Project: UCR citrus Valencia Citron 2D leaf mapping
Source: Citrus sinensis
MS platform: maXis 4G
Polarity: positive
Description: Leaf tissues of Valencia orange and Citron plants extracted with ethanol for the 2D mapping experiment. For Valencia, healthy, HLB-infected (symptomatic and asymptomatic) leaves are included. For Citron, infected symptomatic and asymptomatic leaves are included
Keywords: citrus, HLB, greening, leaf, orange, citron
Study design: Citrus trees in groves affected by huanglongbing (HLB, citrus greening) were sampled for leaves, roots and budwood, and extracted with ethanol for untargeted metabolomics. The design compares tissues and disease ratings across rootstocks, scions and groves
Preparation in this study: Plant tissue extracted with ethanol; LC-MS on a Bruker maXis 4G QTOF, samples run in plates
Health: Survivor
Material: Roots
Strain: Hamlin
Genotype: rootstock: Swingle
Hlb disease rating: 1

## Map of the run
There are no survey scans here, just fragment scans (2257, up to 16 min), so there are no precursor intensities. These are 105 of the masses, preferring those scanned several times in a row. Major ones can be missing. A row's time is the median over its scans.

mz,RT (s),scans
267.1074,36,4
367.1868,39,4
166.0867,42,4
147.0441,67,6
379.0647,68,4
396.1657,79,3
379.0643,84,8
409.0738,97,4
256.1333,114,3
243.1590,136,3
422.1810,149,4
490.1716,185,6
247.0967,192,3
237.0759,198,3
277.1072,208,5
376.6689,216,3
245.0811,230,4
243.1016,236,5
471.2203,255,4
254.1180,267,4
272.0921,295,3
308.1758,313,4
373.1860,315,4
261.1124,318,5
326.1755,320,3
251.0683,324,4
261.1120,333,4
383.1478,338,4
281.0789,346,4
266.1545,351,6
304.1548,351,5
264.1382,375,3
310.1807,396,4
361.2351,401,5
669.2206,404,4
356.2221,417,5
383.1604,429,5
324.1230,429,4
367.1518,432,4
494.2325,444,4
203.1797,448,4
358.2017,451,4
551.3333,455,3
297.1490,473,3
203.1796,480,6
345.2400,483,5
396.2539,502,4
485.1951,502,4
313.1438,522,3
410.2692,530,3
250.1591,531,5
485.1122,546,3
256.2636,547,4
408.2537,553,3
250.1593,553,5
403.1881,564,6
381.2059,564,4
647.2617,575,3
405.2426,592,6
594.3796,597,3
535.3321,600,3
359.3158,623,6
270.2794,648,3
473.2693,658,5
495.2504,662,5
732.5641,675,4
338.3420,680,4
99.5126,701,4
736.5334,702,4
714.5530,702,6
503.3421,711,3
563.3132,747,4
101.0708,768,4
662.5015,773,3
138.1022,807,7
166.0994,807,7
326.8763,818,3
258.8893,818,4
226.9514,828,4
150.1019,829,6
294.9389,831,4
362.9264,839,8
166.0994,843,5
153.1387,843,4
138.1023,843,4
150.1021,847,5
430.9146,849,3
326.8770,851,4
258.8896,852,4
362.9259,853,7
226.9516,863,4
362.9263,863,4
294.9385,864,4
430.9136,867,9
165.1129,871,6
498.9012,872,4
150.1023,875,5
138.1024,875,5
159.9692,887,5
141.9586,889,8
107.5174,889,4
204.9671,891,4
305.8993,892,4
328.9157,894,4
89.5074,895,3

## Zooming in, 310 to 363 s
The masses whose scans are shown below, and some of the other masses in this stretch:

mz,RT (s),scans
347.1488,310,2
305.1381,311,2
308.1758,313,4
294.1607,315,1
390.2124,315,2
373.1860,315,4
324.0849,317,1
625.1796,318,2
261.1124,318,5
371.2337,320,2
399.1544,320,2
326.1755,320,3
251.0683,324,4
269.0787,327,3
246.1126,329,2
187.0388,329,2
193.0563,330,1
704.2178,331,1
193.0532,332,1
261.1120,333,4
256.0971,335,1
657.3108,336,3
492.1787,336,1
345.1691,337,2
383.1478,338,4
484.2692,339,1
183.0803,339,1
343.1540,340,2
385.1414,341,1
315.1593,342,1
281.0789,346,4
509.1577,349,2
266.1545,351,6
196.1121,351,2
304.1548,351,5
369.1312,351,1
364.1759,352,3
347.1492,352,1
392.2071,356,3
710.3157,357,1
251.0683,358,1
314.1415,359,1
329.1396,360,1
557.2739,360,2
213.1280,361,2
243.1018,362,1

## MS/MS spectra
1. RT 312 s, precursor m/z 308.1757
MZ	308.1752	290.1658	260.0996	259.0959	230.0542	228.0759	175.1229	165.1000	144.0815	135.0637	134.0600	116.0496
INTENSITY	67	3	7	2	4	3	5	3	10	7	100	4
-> [M+H]+ of C19H21N3O, probably Evodiamide, CNc1ccccc1C(=O)N(C)CCc1c[nH]c2ccccc12. Estimated probability 0.73.
Peak formulas, by exact mass: 134.0600 = C8H8NO+ (piece *C(=O)c1ccccc1NC) | 144.0815 = C10H10N+ (piece *CCc1c[nH]c2ccccc12) | 175.1229 = C11H15N2+ (piece *N(C)CCc1c[nH]c2ccccc12) | 308.1752 = C19H22N3O+ (precursor)
Chance of each structure for C19H21N3O [M+H]+: Evodiamide, CNc1ccccc1C(=O)N(C)CCc1c[nH]c2ccccc12: 73% | none of these: 27%

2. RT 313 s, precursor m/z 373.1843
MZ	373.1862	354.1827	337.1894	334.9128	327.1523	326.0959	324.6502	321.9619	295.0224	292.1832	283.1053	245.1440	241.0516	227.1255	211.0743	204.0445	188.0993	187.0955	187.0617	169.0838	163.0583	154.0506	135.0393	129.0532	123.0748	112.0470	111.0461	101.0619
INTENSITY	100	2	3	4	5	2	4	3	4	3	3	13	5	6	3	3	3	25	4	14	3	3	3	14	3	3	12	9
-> The ion is C18H29O8+. A better scan would help confirm this.

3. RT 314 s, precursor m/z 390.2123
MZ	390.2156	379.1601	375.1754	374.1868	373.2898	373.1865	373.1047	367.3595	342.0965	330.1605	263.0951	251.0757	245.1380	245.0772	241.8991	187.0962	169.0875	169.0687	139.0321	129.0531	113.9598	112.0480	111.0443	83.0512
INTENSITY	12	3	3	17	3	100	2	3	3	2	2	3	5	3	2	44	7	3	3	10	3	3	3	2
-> Likely formula C18H28O8 ([M+NH4]+, ion C18H32NO8+). A better scan would help confirm this. Estimated probability 0.92.
Peak formulas, by exact mass: 169.0875 = C9H13O3+ | 187.0962 = C9H15O4+ | 245.1380 = C12H21O5+ | 373.1865 = C18H29O8+ | 390.2156 = C18H32NO8+ (precursor)

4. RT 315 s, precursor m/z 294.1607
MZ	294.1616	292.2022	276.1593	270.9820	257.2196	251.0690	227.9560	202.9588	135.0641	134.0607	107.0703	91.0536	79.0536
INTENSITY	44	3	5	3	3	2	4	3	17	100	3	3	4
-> Likely formula C18H19N3O ([M+H]+, ion C18H20N3O+). A better scan would help confirm this. Estimated probability 0.86.
Peak formulas, by exact mass: 134.0607 = C8H8NO+ | 294.1616 = C18H20N3O+ (precursor)
Chance of each structure for C18H19N3O [M+H]+: N-[2-(1H-indol-3-yl)ethyl]-2-(methylamino)benzamide, CNc1ccccc1C(=O)NCCc1c[nH]c2ccccc12: 16% | 3-[(2-propylbenzimidazol-1-yl)methyl]benzamide, CCCc1nc2ccccc2n1Cc1cccc(C(N)=O)c1: 5% | 2-[(2-propylbenzimidazol-1-yl)methyl]benzamide, CCCc1nc2ccccc2n1Cc1ccccc1C(N)=O: 3% | none of these: 76%

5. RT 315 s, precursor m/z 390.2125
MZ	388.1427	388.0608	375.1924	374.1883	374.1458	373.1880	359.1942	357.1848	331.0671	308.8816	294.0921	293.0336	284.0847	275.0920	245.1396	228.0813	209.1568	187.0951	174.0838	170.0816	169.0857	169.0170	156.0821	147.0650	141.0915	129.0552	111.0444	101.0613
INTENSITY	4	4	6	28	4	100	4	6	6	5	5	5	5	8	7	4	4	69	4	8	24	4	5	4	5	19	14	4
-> The ion is C18H32NO8+. Estimated probability 0.99.
Peak formulas, by exact mass: 111.0444 = C6H7O2+ | 129.0552 = C6H9O3+ | 141.0915 = C8H13O2+ | 147.0650 = C6H11O4+ | 156.0821 = C11H10N+ | 169.0857 = C9H13O3+ | 170.0816 = C8H12NO3+ | 187.0951 = C9H15O4+ | 245.1396 = C12H21O5+ | 373.1880 = C18H29O8+

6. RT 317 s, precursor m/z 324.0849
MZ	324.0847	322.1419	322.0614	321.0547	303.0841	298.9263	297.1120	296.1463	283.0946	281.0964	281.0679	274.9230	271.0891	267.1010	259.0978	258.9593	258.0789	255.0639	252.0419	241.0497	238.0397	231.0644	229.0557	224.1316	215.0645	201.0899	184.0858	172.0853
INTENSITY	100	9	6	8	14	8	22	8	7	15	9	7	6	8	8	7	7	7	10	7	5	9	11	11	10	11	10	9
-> The ion is C16H15NNaO5+. Another ion of the same compound would help confirm this.

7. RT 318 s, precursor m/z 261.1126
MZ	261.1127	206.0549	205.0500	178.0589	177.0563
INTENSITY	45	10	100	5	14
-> Likely formula C15H16O4 ([M+H]+, ion C15H17O4+). Estimated probability 0.98. Class: Coumarins and derivatives.
Peak formulas, by exact mass: 177.0563 = C10H9O3+ | 205.0500 = C11H9O4+ | 261.1127 = C15H17O4+ (precursor)

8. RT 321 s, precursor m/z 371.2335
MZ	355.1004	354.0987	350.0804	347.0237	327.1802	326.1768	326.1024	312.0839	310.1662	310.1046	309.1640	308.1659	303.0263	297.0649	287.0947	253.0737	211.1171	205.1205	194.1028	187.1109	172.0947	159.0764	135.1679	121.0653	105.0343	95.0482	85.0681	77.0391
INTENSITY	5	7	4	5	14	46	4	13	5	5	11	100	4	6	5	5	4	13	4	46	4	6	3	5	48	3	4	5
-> Ion formula probably C22H31N2O3+. Estimated probability 0.82.
Peak formulas, by exact mass: 77.0391 = C6H5+ | 105.0343 = C7H5O+ | 121.0653 = C8H9O+ | 159.0764 = C6H11N2O3+ | 187.1109 = C13H15O+ | 308.1659 = C20H22NO2+ | 326.1768 = C20H24NO3+

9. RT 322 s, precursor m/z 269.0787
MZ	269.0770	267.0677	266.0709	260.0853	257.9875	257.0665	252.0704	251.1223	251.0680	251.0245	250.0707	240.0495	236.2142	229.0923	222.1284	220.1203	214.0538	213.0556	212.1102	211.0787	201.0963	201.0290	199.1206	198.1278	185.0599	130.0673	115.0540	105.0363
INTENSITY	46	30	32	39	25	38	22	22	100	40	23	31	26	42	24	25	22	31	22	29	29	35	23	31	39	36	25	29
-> Ion formula probably C14H14NaO4+. A better scan would help confirm this. Much of the strong signal is not assigned to this ion.

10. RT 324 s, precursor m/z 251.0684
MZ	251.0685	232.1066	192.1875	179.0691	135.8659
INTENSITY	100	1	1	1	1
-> The ion is C14H12NaO3+. Another ion of the same compound would help confirm this.

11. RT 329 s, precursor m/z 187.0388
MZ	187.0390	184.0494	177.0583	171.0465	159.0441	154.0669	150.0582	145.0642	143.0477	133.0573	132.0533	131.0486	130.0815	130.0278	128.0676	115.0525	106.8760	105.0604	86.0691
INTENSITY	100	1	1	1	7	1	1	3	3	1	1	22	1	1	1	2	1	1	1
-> Likely formula C11H6O3 ([M+H]+, ion C11H7O3+). Estimated probability 0.81. Class: Coumarins and derivatives. A better scan would help confirm this.
Peak formulas, by exact mass: 131.0486 = C9H7O+ | 159.0441 = C10H7O2+ | 187.0390 = C11H7O3+ (precursor)
Chance of each structure for C11H6O3 [M+H]+: angelicin, O=c1ccc2ccc3occc3c2o1: 18% | Pseudoisopsoralen, O=c1ccc2ccc3ccoc3c2o1: 9% | Psoralen, O=c1ccc2cc3ccoc3cc2o1: 7% | pyrano[3,2-b][1]benzofuran-2-one, O=c1ccc2oc3ccccc3c2o1: 7% | furo[2,3-f]chromen-9-one, O=c1ccoc2ccc3ccoc3c12: 6% | none of these: 53%

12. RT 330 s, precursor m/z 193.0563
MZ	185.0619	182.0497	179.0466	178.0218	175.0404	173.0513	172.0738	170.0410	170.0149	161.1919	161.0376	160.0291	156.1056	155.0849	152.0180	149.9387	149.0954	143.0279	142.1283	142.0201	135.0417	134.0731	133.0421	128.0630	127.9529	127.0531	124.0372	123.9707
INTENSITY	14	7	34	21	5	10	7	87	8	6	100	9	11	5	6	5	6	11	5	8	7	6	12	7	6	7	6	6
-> Likely calcium adduct ion: CaC6H17O2S+. Estimated probability 0.59.

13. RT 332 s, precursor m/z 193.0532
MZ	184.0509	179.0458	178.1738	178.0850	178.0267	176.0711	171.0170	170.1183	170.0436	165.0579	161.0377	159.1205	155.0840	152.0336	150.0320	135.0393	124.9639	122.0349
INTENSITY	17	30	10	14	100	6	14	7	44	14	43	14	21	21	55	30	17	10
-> Likely iron adduct ion: FeC9H15N+. Estimated probability 0.68.

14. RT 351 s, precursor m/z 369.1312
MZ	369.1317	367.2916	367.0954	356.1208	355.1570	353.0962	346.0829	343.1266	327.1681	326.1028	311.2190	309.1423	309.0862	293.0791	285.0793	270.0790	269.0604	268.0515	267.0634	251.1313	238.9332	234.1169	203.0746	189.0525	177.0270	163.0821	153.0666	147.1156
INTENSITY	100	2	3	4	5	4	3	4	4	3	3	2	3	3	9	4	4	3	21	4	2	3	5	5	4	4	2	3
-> Ion formula probably C19H22NaO6+. A better scan would help confirm this.

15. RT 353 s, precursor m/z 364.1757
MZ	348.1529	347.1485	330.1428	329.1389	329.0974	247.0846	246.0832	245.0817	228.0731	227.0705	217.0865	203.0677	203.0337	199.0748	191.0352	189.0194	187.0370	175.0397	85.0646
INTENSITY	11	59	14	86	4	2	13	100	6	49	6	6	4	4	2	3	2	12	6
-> Tentatively CC(C)CC(=O)OC1C(O)c2c(ccc3ccc(=O)oc23)OC1(C)C or a related isomer (C19H22O6, [M+NH4]+). Estimated probability 0.51. Class: Coumarins and derivatives.
Peak formulas, by exact mass: 85.0646 = C5H9O+ | 175.0397 = C10H7O3+ | 199.0748 = C13H11O2+ | 217.0865 = C13H13O3+ | 245.0817 = C14H13O4+ | 329.1389 = C19H21O5+ | 347.1485 = C19H23O6+
Chance of each structure for C19H22O6 [M+NH4]+: CC(C)CC(=O)OC1C(O)c2c(ccc3ccc(=O)oc23)OC1(C)C: 34% | CC(C)CC(=O)OC1c2c(ccc3ccc(=O)oc23)OC(C)(C)C1O: 8% | CCC(C)C(=O)OC1C(O)c2c(ccc3ccc(=O)oc23)OC1(C)C: 6% | CCC(C)C(=O)OC1c2c(ccc3ccc(=O)oc23)OC(C)(C)C1O: 3% | none of these: 49%

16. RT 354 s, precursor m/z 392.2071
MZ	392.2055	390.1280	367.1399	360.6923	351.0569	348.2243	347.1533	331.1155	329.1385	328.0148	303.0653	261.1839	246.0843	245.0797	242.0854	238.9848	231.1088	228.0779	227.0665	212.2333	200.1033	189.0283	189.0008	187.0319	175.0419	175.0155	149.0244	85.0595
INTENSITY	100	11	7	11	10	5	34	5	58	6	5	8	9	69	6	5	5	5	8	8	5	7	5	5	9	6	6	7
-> Ion formula probably C21H30NO6+. Estimated probability 0.79.
Peak formulas, by exact mass: 149.0244 = C8H5O3+ | 245.0797 = C14H13O4+ | 261.1839 = C17H25O2+ | 329.1385 = C19H21O5+ | 392.2055 = C21H30NO6+ (precursor)

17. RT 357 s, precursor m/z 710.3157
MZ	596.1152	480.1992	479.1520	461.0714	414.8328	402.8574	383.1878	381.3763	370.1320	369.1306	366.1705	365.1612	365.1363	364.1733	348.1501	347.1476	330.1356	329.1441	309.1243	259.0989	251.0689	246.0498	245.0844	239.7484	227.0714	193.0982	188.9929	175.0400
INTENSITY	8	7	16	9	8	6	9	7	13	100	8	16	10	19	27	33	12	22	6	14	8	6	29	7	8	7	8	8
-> Ion formula probably C38H48NO12+. Another ion of the same compound would help confirm this. Estimated probability 0.69.
Peak formulas, by exact mass: 175.0400 = C10H7O3+ | 227.0714 = C14H11O3+ | 251.0689 = C16H11O3+ | 329.1441 = C12H25O10+ | 330.1356 = C18H20NO5+ | 347.1476 = C19H23O6+ | 348.1501 = C11H26NO11+ | 365.1363 = C22H21O5+ | 365.1612 = C19H25O7+ | 366.1705 = C22H24NO4+ | 383.1878 = C23H27O5+ | 461.0714 = C21H17O12+ | 479.1520 = C23H27O11+

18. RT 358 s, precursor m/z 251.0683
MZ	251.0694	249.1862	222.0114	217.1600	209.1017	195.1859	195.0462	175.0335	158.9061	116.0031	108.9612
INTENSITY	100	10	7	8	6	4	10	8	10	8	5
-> The ion is C14H12NaO3+. Another ion of the same compound would help confirm this.

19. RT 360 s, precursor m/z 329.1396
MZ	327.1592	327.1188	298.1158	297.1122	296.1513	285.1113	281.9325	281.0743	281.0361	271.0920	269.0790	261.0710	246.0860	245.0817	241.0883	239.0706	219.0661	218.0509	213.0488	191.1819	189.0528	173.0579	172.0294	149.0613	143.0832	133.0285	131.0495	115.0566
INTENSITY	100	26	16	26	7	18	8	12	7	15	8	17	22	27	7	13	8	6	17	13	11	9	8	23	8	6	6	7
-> The ion is C19H21O5+. A better scan would help confirm this. Much of the strong signal is not assigned to this ion.

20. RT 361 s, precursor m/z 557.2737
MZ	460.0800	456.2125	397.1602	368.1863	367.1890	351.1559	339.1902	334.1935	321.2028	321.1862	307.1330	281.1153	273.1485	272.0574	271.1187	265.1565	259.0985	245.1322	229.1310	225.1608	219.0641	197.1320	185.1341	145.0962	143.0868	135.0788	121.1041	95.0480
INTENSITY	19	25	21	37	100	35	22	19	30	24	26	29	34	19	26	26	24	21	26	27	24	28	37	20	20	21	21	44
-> Low-mass fragments fit 145.0962 C6H13N2O2+.

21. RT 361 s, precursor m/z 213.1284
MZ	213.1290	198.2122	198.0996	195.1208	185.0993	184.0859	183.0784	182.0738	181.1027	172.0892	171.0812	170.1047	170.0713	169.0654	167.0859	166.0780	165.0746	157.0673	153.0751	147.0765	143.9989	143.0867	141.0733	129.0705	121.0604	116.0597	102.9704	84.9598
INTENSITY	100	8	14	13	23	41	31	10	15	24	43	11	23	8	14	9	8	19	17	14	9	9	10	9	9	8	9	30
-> Ion formula probably C15H17O+.

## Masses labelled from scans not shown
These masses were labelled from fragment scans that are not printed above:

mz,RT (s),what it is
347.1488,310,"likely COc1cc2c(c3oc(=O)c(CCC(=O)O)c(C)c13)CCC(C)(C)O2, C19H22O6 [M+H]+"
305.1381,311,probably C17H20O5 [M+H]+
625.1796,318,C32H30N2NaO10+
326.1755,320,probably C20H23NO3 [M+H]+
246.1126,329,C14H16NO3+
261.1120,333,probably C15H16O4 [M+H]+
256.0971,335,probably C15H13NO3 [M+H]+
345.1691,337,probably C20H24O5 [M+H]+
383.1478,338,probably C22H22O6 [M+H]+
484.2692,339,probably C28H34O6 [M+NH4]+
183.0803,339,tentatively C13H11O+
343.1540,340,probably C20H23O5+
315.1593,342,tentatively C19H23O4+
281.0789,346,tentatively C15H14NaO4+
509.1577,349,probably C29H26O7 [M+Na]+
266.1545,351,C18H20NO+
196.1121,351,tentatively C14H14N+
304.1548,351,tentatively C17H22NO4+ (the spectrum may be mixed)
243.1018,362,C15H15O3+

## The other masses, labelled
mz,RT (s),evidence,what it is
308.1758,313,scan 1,"likely Evodiamide, C19H21N3O [M+H]+"
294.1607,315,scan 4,probably C18H19N3O [M+H]+
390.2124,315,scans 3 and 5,probably C18H28O8 [M+NH4]+
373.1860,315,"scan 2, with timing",probably [M+H]+ of the molecule that gives 390.2124 (C18H28O8)
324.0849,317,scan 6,probably C16H15NNaO5+
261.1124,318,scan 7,probably C15H16O4 [M+H]+
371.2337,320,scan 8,tentatively C22H31N2O3+
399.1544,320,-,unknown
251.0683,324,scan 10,probably C14H12NaO3+
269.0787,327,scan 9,tentatively C14H14NaO4+ (the spectrum may be mixed)
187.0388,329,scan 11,probably C11H6O3 [M+H]+
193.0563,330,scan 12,probably a calcium adduct ion
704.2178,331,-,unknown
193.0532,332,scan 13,probably an iron adduct ion
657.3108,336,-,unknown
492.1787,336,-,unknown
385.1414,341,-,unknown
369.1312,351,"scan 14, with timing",probably [M+Na]+ of the molecule that gives 364.1759 (C19H22O6)
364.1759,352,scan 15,"tentatively CC(C)CC(=O)OC1C(O)c2c(ccc3ccc(=O)oc23)OC1(C)C or an isomer, C19H22O6 [M+NH4]+"
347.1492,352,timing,probably [M+H]+ of the molecule that gives 364.1759 (C19H22O6)
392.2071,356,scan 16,tentatively C21H30NO6+
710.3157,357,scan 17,tentatively C38H48NO12+
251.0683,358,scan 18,probably C14H12NaO3+
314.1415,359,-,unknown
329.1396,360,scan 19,probably C19H21O5+ (the spectrum may be mixed)
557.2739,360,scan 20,unknown
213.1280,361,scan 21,tentatively C15H17O+

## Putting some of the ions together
- At 315 s, 2 masses probably come from one molecule, C18H28O8: 390.2124 [M+NH4]+ and 373.1860 [M+H]+.
- At 352 s, 3 masses probably come from one molecule, tentatively CC(C)CC(=O)OC1C(O)c2c(ccc3ccc(=O)oc23)OC1(C)C or an isomer (C19H22O6): 364.1759 [M+NH4]+, 347.1492 [M+H]+ and 369.1312 [M+Na]+.